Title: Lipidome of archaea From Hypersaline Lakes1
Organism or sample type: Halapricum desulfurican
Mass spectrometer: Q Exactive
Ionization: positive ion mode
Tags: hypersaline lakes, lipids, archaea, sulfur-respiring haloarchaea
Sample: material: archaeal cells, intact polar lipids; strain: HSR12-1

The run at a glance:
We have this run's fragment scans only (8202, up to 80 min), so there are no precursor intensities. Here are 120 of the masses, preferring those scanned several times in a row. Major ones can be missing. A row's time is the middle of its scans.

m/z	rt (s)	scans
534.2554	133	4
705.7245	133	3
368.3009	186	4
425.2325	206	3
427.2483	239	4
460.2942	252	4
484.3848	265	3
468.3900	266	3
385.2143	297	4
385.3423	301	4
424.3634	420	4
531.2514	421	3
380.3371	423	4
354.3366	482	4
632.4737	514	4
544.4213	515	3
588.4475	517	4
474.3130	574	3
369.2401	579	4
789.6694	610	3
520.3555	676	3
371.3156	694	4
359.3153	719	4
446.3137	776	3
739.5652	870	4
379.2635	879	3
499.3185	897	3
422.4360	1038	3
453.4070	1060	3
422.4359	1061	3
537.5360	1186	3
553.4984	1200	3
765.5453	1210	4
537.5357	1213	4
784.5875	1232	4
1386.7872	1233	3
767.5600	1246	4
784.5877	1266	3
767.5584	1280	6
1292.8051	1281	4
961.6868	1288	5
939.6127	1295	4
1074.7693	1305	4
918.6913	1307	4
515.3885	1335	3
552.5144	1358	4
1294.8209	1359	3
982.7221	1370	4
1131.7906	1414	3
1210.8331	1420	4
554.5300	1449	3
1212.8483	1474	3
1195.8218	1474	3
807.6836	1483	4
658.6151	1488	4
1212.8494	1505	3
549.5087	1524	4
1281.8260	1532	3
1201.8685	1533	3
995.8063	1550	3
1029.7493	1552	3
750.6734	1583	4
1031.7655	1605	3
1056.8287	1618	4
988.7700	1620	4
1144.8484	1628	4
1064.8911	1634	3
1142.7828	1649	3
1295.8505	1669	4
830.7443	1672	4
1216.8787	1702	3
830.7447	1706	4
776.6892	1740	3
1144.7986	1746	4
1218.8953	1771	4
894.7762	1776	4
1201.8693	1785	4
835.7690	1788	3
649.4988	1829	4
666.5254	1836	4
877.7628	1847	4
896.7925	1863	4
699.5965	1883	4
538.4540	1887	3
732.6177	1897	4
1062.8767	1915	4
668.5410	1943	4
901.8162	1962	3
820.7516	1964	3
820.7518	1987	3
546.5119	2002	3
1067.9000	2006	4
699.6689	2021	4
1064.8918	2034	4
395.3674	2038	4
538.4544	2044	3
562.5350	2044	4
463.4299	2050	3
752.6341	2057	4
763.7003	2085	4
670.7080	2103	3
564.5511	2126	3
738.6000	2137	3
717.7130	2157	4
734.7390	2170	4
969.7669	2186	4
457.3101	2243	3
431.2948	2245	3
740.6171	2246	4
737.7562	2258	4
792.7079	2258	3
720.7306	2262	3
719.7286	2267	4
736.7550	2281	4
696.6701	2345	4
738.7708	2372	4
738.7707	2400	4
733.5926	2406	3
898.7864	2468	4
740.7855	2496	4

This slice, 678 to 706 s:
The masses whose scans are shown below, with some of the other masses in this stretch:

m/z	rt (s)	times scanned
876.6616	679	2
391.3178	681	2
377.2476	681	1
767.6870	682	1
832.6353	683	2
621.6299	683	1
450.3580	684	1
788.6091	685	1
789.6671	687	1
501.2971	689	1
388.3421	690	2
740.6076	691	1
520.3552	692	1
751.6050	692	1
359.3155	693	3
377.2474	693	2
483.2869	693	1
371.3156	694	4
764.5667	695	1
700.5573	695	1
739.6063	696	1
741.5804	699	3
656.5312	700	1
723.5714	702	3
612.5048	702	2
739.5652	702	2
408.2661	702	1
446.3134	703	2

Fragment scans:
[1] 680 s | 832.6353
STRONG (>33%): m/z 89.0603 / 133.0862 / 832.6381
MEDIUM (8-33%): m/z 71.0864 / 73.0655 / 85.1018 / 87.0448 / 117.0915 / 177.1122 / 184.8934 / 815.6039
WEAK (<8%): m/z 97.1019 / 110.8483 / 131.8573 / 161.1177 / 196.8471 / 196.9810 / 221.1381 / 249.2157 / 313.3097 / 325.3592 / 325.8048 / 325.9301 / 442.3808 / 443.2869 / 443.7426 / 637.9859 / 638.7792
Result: C42H90NO14+; most likely C42H86O14 as [M+NH4]+. No structure assigned. Estimated probability 0.89.
Peak formulas, by exact mass: 71.0864 = C5H11+ | 73.0655 = C4H9O+ | 85.1018 = C6H13+ | 87.0448 = C4H7O2+ | 89.0603 = C4H9O2+ | 97.1019 = C7H13+ | 117.0915 = C6H13O2+ | 133.0862 = C6H13O3+ | 161.1177 = C8H17O3+ | 177.1122 = C8H17O4+ | 443.2869 = C20H43O10+ | 832.6381 = C42H90NO14+ (precursor)

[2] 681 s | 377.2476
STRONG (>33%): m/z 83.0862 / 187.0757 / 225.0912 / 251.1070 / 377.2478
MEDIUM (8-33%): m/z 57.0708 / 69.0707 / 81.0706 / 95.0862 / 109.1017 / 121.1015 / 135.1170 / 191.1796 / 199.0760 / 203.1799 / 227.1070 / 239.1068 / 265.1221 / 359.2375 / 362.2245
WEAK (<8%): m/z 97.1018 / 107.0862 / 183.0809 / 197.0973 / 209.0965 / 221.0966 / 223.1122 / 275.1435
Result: Tentative composition C26H33O2+. Estimated probability 0.52.
Structure candidates for C26H32O2 [M+H]+, most likely first: CC(C)=CCCC(C)=CCCC(C)=CCC1=C(C)C(=O)c2ccccc2C1=O 0.38 | CC(C)=CCCC(C)=CCCC1(C)C=Cc2c(C)c(O)c3ccccc3c2O1 0.08 | none of these 0.54
Peak formulas, by exact mass: 57.0708 = C4H9+ | 69.0707 = C5H9+ | 81.0706 = C6H9+ | 83.0862 = C6H11+ | 95.0862 = C7H11+ | 97.1018 = C7H13+ | 107.0862 = C8H11+ | 109.1017 = C8H13+ | 121.1015 = C9H13+ | 135.1170 = C10H15+ | 183.0809 = C13H11O+ (C13H22O lost) | 187.0757 = C12H11O2+ (C14H22 lost) | 191.1796 = C14H23+ (C12H10O2 lost) | 197.0973 = C14H13O+ (C12H20O lost) | 199.0760 = C13H11O2+ (C13H22 lost) | 203.1799 = C15H23+ (C11H10O2 lost) | 209.0965 = C15H13O+ (C11H20O lost) | 221.0966 = C16H13O+ (C10H20O lost) | 223.1122 = C16H15O+ (C10H18O lost) | 225.0912 = C15H13O2+ (C11H20 lost) | 227.1070 = C15H15O2+ (C11H18 lost) | 239.1068 = C16H15O2+ (C10H18 lost) | 251.1070 = C17H15O2+ (C9H18 lost) | 275.1435 = C20H19O+ (C6H14O lost) | 377.2478 = C26H33O2+ (precursor)

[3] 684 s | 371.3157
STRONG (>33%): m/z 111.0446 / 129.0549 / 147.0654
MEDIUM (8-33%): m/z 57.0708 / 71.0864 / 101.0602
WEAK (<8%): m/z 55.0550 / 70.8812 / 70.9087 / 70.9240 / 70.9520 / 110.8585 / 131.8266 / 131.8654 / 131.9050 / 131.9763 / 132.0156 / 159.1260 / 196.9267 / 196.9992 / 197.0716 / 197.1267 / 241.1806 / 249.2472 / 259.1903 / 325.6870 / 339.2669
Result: Putatively Di(2-ethylhexyl) adipate (C22H42O4, [M+H]+): CCCCC(CC)COC(=O)CCCCC(=O)OCC(CC)CCCC. Class: Lipids and lipid-like molecules > Fatty Acyls.
Peak formulas, by exact mass: 55.0550 = C4H7+ | 57.0708 = C4H9+ from *CCCC | 71.0864 = C5H11+ | 101.0602 = C5H9O2+ | 111.0446 = C6H7O2+ | 129.0549 = C6H9O3+ | 147.0654 = C6H11O4+ | 241.1806 = C14H25O3+ from *C(=O)CCCCC(=O)OCC(CC)CCCC

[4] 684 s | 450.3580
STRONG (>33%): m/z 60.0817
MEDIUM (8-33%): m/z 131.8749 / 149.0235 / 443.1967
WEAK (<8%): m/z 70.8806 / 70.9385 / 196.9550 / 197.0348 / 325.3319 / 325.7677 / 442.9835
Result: Tentative composition C27H48NO4+. Estimated probability 0.73.
Peak formulas, by exact mass: 60.0817 = C3H10N+ | 149.0235 = C8H5O3+

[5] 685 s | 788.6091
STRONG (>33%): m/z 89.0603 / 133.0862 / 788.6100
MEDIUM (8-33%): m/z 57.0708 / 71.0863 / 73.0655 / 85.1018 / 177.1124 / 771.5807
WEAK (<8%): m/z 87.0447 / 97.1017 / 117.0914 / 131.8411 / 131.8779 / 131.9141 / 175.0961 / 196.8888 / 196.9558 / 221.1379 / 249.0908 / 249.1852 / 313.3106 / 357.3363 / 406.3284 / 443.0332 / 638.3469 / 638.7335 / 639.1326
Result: Tentatively CCCCCCCCCCCCCCCCOCCOCCOCCOCCOCCOCCOCCOCCOCCOCCOCCOCCO or a related isomer (C40H82O13, [M+NH4]+). Estimated probability 0.51.
Structure candidates for C40H82O13 [M+NH4]+, most likely first: CCCCCCCCCCCCCCCCOCCOCCOCCOCCOCCOCCOCCOCCOCCOCCOCCOCCO 0.38 | CCCCCCCCC(CCCCCC)COCCOCCOCCOCCOCCOCCOCCOCCOCCOCCOCCOCCO 0.05 | CCCCCCCCCCCCC(CC)COCCOCCOCCOCCOCCOCCOCCOCCOCCOCCOCCOCCO 0.04 | none of these 0.53
Peak formulas, by exact mass: 57.0708 = C4H9+ | 71.0863 = C5H11+ | 73.0655 = C4H9O+ | 85.1018 = C6H13+ | 87.0447 = C4H7O2+ | 89.0603 = C4H9O2+ | 97.1017 = C7H13+ | 117.0914 = C6H13O2+ | 133.0862 = C6H13O3+ | 177.1124 = C8H17O4+ | 313.3106 = C20H41O2+ | 788.6100 = C40H86NO13+ (precursor)

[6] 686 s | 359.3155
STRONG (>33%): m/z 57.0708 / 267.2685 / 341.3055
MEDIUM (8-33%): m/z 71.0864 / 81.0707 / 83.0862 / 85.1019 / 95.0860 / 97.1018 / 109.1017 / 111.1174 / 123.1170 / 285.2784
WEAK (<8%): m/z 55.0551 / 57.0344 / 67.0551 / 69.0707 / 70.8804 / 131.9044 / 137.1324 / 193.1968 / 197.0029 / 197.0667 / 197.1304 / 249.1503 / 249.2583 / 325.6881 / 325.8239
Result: Probably MG 18:0, C21H42O4, as [M+H]+. Estimated probability 0.75.
Peak formulas, by exact mass: 57.0708 = C4H9+ | 67.0551 = C5H7+ | 69.0707 = C5H9+ | 71.0864 = C5H11+ | 81.0707 = C6H9+ | 83.0862 = C6H11+ | 85.1019 = C6H13+ | 95.0860 = C7H11+ | 97.1018 = C7H13+ | 109.1017 = C8H13+ | 111.1174 = C8H15+ | 123.1170 = C9H15+ | 137.1324 = C10H17+

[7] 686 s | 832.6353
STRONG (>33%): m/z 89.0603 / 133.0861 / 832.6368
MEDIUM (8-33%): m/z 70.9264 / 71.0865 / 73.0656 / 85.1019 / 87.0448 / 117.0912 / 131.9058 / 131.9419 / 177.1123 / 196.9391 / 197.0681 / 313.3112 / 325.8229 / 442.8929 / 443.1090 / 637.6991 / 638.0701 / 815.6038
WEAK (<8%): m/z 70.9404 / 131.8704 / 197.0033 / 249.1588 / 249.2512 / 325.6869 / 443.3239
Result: C42H90NO14+; most likely C42H86O14 as [M+NH4]+. No structure assigned. A better scan would help confirm this. Estimated probability 0.87.
Structure candidates for C42H86O14 [M+NH4]+, most likely first: CCCCCCCCCCCCCCCCOCCOCCOCCOCCOCCOCCOCCOCCOCCOCCOCCOCCOCCO 0.40 | none of these 0.60
Peak formulas, by exact mass: 71.0865 = C5H11+ | 73.0656 = C4H9O+ | 85.1019 = C6H13+ | 87.0448 = C4H7O2+ | 89.0603 = C4H9O2+ | 117.0912 = C6H13O2+ | 133.0861 = C6H13O3+ | 177.1123 = C8H17O4+ | 313.3112 = C20H41O2+ | 832.6368 = C42H90NO14+ (precursor)

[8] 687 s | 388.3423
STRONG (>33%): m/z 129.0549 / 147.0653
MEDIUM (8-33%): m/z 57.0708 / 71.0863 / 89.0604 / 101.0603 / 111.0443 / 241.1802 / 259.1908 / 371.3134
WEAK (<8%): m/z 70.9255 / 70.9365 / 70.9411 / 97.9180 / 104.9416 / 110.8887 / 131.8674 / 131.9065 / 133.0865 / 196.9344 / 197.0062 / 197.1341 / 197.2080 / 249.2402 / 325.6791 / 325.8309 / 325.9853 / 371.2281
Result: Appears at about the same time as scan 3, and together they fit one molecule, C22H42O4, as [M+H]+ there and [M+NH4]+ here. Best structure, with high confidence: Di(2-ethylhexyl) adipate, CCCCC(CC)COC(=O)CCCCC(=O)OCC(CC)CCCC (C22H42O4, [M+NH4]+). Estimated probability 0.91. Likely class: Fatty Acyls.
Structure candidates for C22H42O4 [M+NH4]+, most likely first: Di(2-ethylhexyl) adipate, CCCCC(CC)COC(=O)CCCCC(=O)OCC(CC)CCCC 0.91 | none of these 0.09
Peak formulas, by exact mass: 57.0708 = C4H9+ from *CCCC | 71.0863 = C5H11+ | 101.0603 = C5H9O2+ | 111.0443 = C6H7O2+ | 129.0549 = C6H9O3+ | 147.0653 = C6H11O4+ | 259.1908 = C14H27O4+ from *OC(=O)CCCCC(=O)OCC(CC)CCCC

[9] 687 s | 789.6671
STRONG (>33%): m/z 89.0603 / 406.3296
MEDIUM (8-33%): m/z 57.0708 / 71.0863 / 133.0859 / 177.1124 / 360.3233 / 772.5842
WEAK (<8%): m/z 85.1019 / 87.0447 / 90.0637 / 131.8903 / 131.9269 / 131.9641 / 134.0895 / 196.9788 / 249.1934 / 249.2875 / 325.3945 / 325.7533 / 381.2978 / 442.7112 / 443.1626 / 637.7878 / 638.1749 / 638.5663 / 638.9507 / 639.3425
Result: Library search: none. Formula: undetermined. Fragments with one fitting formula: 89.0603 C4H9O2+, 87.0447 C4H7O2+, 85.1019 C6H13+, 71.0863 C5H11+. Commonly read as 89.0603 (polyethylene glycol unit), though other structures fit.

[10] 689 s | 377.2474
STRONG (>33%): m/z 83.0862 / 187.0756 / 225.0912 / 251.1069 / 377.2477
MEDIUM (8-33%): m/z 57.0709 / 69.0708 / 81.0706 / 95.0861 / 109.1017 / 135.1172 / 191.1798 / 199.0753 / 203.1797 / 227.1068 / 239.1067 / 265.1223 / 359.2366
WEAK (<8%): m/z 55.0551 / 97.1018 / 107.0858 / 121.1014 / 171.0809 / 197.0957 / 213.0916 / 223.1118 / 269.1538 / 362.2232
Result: Tentative composition C26H33O2+. Estimated probability 0.52.
Structure candidates for C26H32O2 [M+H]+, most likely first: CC(C)=CCCC(C)=CCCC(C)=CCC1=C(C)C(=O)c2ccccc2C1=O 0.38 | CC(C)=CCCC(C)=CCCC1(C)C=Cc2c(C)c(O)c3ccccc3c2O1 0.08 | none of these 0.54
Peak formulas, by exact mass: 55.0551 = C4H7+ | 57.0709 = C4H9+ | 69.0708 = C5H9+ | 81.0706 = C6H9+ | 83.0862 = C6H11+ | 95.0861 = C7H11+ | 97.1018 = C7H13+ | 107.0858 = C8H11+ | 109.1017 = C8H13+ | 121.1014 = C9H13+ | 135.1172 = C10H15+ | 171.0809 = C12H11O+ | 187.0756 = C12H11O2+ (C14H22 lost) | 191.1798 = C14H23+ (C12H10O2 lost) | 203.1797 = C15H23+ (C11H10O2 lost) | 213.0916 = C14H13O2+ (C12H20 lost) | 225.0912 = C15H13O2+ (C11H20 lost) | 227.1068 = C15H15O2+ (C11H18 lost) | 251.1069 = C17H15O2+ (C9H18 lost) | 377.2477 = C26H33O2+ (precursor)

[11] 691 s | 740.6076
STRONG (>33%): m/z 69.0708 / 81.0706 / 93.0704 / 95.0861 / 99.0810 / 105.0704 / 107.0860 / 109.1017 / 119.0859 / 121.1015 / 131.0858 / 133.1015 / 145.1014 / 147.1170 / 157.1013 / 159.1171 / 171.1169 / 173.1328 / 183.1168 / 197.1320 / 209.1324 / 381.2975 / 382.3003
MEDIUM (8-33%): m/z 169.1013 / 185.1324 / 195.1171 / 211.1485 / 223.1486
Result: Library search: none. Formula: undetermined. Fragments with one fitting formula: 173.1328 C13H17+, 147.1170 C11H15+, 145.1014 C11H13+, 133.1015 C10H13+, 131.0858 C10H11+, 121.1015 C9H13+, 119.0859 C9H11+, 109.1017 C8H13+, 107.0860 C8H11+, 105.0704 C8H9+, 99.0810 C6H11O+, 95.0861 C7H11+, 93.0704 C7H9+, 81.0706 C6H9+.

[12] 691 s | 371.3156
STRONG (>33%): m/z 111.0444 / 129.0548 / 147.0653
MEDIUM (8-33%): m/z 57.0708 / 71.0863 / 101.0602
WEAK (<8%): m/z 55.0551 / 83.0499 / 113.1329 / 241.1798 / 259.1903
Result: Level 2: Di(2-ethylhexyl) adipate | C22H42O4 | [M+H]+ | CCCCC(CC)COC(=O)CCCCC(=O)OCC(CC)CCCC. (Lipids and lipid-like molecules / Fatty Acyls).
Peak formulas, by exact mass: 55.0551 = C4H7+ | 57.0708 = C4H9+ from *CCCC | 71.0863 = C5H11+ | 83.0499 = C5H7O+ | 101.0602 = C5H9O2+ | 111.0444 = C6H7O2+ | 129.0548 = C6H9O3+ | 147.0653 = C6H11O4+

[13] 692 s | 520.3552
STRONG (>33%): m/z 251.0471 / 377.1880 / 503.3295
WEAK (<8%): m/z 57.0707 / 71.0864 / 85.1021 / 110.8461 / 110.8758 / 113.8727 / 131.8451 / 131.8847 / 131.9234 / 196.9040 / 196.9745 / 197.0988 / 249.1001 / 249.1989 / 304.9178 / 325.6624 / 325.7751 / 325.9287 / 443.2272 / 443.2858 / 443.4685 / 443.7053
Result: C30H51NO4P+; most likely C30H47O4P as [M+NH4]+. No structure assigned. Estimated probability 0.71. Likely class: Organic phosphoric acids and derivatives.
Structure candidates for C30H47O4P [M+NH4]+, most likely first: bis(4-nonylphenyl) hydrogen phosphate, CCCCCCCCCc1ccc(OP(=O)(O)Oc2ccc(CCCCCCCCC)cc2)cc1 0.24 | bis(2-nonylphenyl) hydrogen phosphate, CCCCCCCCCc1ccccc1OP(=O)(O)Oc1ccccc1CCCCCCCCC 0.11 | CC(C)CCCCCCc1ccc(OP(=O)(O)Oc2ccc(CCCCCCC(C)C)cc2)cc1 (in silico) 0.04 | CCCCCCCCCc1cccc(OP(=O)(O)Oc2cccc(CCCCCCCCC)c2)c1 (in silico) 0.03 | none of these 0.58
Peak formulas, by exact mass: 57.0707 = C4H9+ | 71.0864 = C5H11+ | 85.1021 = C6H13+ | 251.0471 = C12H12O4P+ | 503.3295 = C30H48O4P+ (NH3 lost)

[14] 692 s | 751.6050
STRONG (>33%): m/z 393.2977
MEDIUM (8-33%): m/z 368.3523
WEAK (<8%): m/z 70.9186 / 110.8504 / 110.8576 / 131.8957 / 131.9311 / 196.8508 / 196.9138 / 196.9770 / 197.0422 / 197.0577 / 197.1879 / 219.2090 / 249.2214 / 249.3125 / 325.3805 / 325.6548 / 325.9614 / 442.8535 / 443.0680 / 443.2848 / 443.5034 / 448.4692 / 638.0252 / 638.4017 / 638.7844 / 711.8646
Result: Tentative composition C40H83N2O10+. Estimated probability 0.57.
Peak formulas, by exact mass: 197.0422 = C4H9N2O7+ | 393.2977 = C19H41N2O6+

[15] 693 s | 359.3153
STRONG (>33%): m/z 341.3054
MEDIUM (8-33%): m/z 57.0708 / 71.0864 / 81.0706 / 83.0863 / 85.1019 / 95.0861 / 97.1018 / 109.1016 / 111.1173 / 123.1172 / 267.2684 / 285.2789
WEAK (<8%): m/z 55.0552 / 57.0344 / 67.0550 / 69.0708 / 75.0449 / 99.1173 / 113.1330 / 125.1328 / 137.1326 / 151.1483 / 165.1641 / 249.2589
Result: Probably MG 18:0, C21H42O4, as [M+H]+. Estimated probability 0.75.
Peak formulas, by exact mass: 57.0708 = C4H9+ | 67.0550 = C5H7+ | 69.0708 = C5H9+ | 71.0864 = C5H11+ | 81.0706 = C6H9+ | 83.0863 = C6H11+ | 85.1019 = C6H13+ | 95.0861 = C7H11+ | 97.1018 = C7H13+ | 109.1016 = C8H13+ | 111.1173 = C8H15+ | 123.1172 = C9H15+ | 137.1326 = C10H17+ | 249.2589 = C18H33+

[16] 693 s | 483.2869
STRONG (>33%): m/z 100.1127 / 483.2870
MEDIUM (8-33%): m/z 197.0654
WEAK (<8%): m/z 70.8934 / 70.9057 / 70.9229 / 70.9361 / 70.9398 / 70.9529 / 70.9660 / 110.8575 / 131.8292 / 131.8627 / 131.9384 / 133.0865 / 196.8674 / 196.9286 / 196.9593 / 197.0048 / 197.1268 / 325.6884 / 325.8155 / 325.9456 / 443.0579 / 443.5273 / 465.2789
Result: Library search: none. Formula: undetermined. Mass differences fit H2O to 465.2789. Fragments with one fitting formula: 133.0865 C6H13O3+, 100.1127 C6H14N+.

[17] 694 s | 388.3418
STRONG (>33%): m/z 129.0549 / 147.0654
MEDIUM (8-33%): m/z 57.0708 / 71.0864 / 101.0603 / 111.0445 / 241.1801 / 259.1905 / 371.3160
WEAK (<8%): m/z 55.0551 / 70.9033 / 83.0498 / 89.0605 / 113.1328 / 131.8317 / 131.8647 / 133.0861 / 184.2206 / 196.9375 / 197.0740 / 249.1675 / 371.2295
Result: Appears at about the same time as scan 3, and together they fit one molecule, C22H42O4, as [M+H]+ there and [M+NH4]+ here. Best structure, with high confidence: Di(2-ethylhexyl) adipate, CCCCC(CC)COC(=O)CCCCC(=O)OCC(CC)CCCC (C22H42O4, [M+NH4]+). Estimated probability 0.92. Likely class: Fatty Acyls.
Structure candidates for C22H42O4 [M+NH4]+, most likely first: Di(2-ethylhexyl) adipate, CCCCC(CC)COC(=O)CCCCC(=O)OCC(CC)CCCC 0.92 | none of these 0.08
Peak formulas, by exact mass: 57.0708 = C4H9+ from *CCCC | 71.0864 = C5H11+ | 101.0603 = C5H9O2+ | 111.0445 = C6H7O2+ | 129.0549 = C6H9O3+ | 147.0654 = C6H11O4+

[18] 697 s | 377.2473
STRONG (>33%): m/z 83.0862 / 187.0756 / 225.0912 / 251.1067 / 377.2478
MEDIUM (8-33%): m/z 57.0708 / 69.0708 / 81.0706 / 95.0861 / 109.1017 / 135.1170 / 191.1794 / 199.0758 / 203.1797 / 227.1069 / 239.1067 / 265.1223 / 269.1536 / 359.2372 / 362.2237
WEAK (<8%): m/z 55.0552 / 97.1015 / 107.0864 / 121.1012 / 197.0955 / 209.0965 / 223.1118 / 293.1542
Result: Tentative composition C26H33O2+. Estimated probability 0.52.
Structure candidates for C26H32O2 [M+H]+, most likely first: CC(C)=CCCC(C)=CCCC(C)=CCC1=C(C)C(=O)c2ccccc2C1=O 0.38 | CC(C)=CCCC(C)=CCCC1(C)C=Cc2c(C)c(O)c3ccccc3c2O1 0.08 | none of these 0.54
Peak formulas, by exact mass: 55.0552 = C4H7+ | 57.0708 = C4H9+ | 69.0708 = C5H9+ | 81.0706 = C6H9+ | 83.0862 = C6H11+ | 95.0861 = C7H11+ | 97.1015 = C7H13+ | 107.0864 = C8H11+ | 109.1017 = C8H13+ | 121.1012 = C9H13+ | 135.1170 = C10H15+ | 187.0756 = C12H11O2+ (C14H22 lost) | 191.1794 = C14H23+ (C12H10O2 lost) | 199.0758 = C13H11O2+ (C13H22 lost) | 203.1797 = C15H23+ (C11H10O2 lost) | 209.0965 = C15H13O+ (C11H20O lost) | 223.1118 = C16H15O+ (C10H18O lost) | 225.0912 = C15H13O2+ (C11H20 lost) | 227.1069 = C15H15O2+ (C11H18 lost) | 293.1542 = C20H21O2+ (C6H12 lost) | 377.2478 = C26H33O2+ (precursor)

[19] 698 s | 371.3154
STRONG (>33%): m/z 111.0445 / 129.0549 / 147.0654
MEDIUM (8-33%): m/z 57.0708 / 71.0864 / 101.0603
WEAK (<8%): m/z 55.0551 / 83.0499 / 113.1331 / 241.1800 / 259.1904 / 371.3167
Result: [M+H]+ of Di(2-ethylhexyl) adipate (C22H42O4); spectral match. CCCCC(CC)COC(=O)CCCCC(=O)OCC(CC)CCCC.
Peak formulas, by exact mass: 55.0551 = C4H7+ | 57.0708 = C4H9+ from *CCCC | 71.0864 = C5H11+ | 83.0499 = C5H7O+ | 101.0603 = C5H9O2+ | 111.0445 = C6H7O2+ | 129.0549 = C6H9O3+ | 147.0654 = C6H11O4+ | 241.1800 = C14H25O3+ from *C(=O)CCCCC(=O)OCC(CC)CCCC | 371.3167 = C22H43O4+ (precursor)

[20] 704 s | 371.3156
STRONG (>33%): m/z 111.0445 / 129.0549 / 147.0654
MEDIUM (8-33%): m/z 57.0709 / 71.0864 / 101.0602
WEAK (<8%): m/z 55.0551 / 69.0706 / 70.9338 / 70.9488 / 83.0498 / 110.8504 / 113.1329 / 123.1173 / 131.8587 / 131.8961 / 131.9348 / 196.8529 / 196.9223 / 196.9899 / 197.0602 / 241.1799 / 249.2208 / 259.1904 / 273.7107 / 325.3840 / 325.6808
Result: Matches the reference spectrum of Di(2-ethylhexyl) adipate. Formula C22H42O4, ion [M+H]+, structure CCCCC(CC)COC(=O)CCCCC(=O)OCC(CC)CCCC. (Lipids and lipid-like molecules > Fatty Acyls).
Peak formulas, by exact mass: 55.0551 = C4H7+ | 57.0709 = C4H9+ from *CCCC | 69.0706 = C5H9+ | 71.0864 = C5H11+ | 101.0602 = C5H9O2+ | 111.0445 = C6H7O2+ | 129.0549 = C6H9O3+ | 147.0654 = C6H11O4+

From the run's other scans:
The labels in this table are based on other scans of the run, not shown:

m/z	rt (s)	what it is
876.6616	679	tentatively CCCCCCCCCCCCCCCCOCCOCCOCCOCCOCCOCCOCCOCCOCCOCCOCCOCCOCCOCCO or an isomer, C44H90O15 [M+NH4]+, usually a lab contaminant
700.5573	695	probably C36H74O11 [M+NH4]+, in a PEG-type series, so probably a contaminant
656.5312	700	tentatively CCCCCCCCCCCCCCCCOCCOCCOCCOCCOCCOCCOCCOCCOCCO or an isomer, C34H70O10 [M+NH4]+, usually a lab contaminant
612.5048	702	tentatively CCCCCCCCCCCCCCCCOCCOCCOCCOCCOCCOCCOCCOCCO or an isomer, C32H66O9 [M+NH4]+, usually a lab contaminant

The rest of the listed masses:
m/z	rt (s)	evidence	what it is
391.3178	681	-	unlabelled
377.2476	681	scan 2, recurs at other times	tentatively C26H33O2+ (perhaps background, or a peak's tail)
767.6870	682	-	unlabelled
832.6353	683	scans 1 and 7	probably C42H86O14 [M+NH4]+
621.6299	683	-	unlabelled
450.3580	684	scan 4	tentatively C27H48NO4+
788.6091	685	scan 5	tentatively CCCCCCCCCCCCCCCCOCCOCCOCCOCCOCCOCCOCCOCCOCCOCCOCCOCCO or an isomer, C40H82O13 [M+NH4]+, usually a lab contaminant
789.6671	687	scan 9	unlabelled
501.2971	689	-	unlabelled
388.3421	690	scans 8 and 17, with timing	probably [M+NH4]+ of the molecule that gives 371.3156 (putatively Di(2-ethylhexyl) adipate), usually a lab contaminant
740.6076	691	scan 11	unlabelled
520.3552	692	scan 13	probably C30H47O4P [M+NH4]+
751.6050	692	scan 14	tentatively C40H83N2O10+
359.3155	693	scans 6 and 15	likely MG 18:0, C21H42O4 [M+H]+
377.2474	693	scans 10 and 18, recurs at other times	tentatively C26H33O2+ (perhaps background, or a peak's tail)
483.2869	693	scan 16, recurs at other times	unlabelled (perhaps background, or a peak's tail)
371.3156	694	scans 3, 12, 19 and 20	putatively Di(2-ethylhexyl) adipate, C22H42O4 [M+H]+, usually a lab contaminant
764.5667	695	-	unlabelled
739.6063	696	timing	probably [2M+Na]+ of the molecule that gives 359.3155 (likely MG 18:0)
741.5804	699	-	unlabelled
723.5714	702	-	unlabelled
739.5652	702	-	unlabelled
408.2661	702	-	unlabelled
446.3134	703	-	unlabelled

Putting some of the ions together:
- At 693 s, 2 masses probably come from one molecule, likely MG 18:0 (C21H42O4): 359.3155 [M+H]+ and 739.6063 [2M+Na]+.
- At 694 s, 2 masses probably come from one molecule, putatively Di(2-ethylhexyl) adipate (C22H42O4), usually a lab contaminant: 371.3156 [M+H]+ and 388.3421 [M+NH4]+.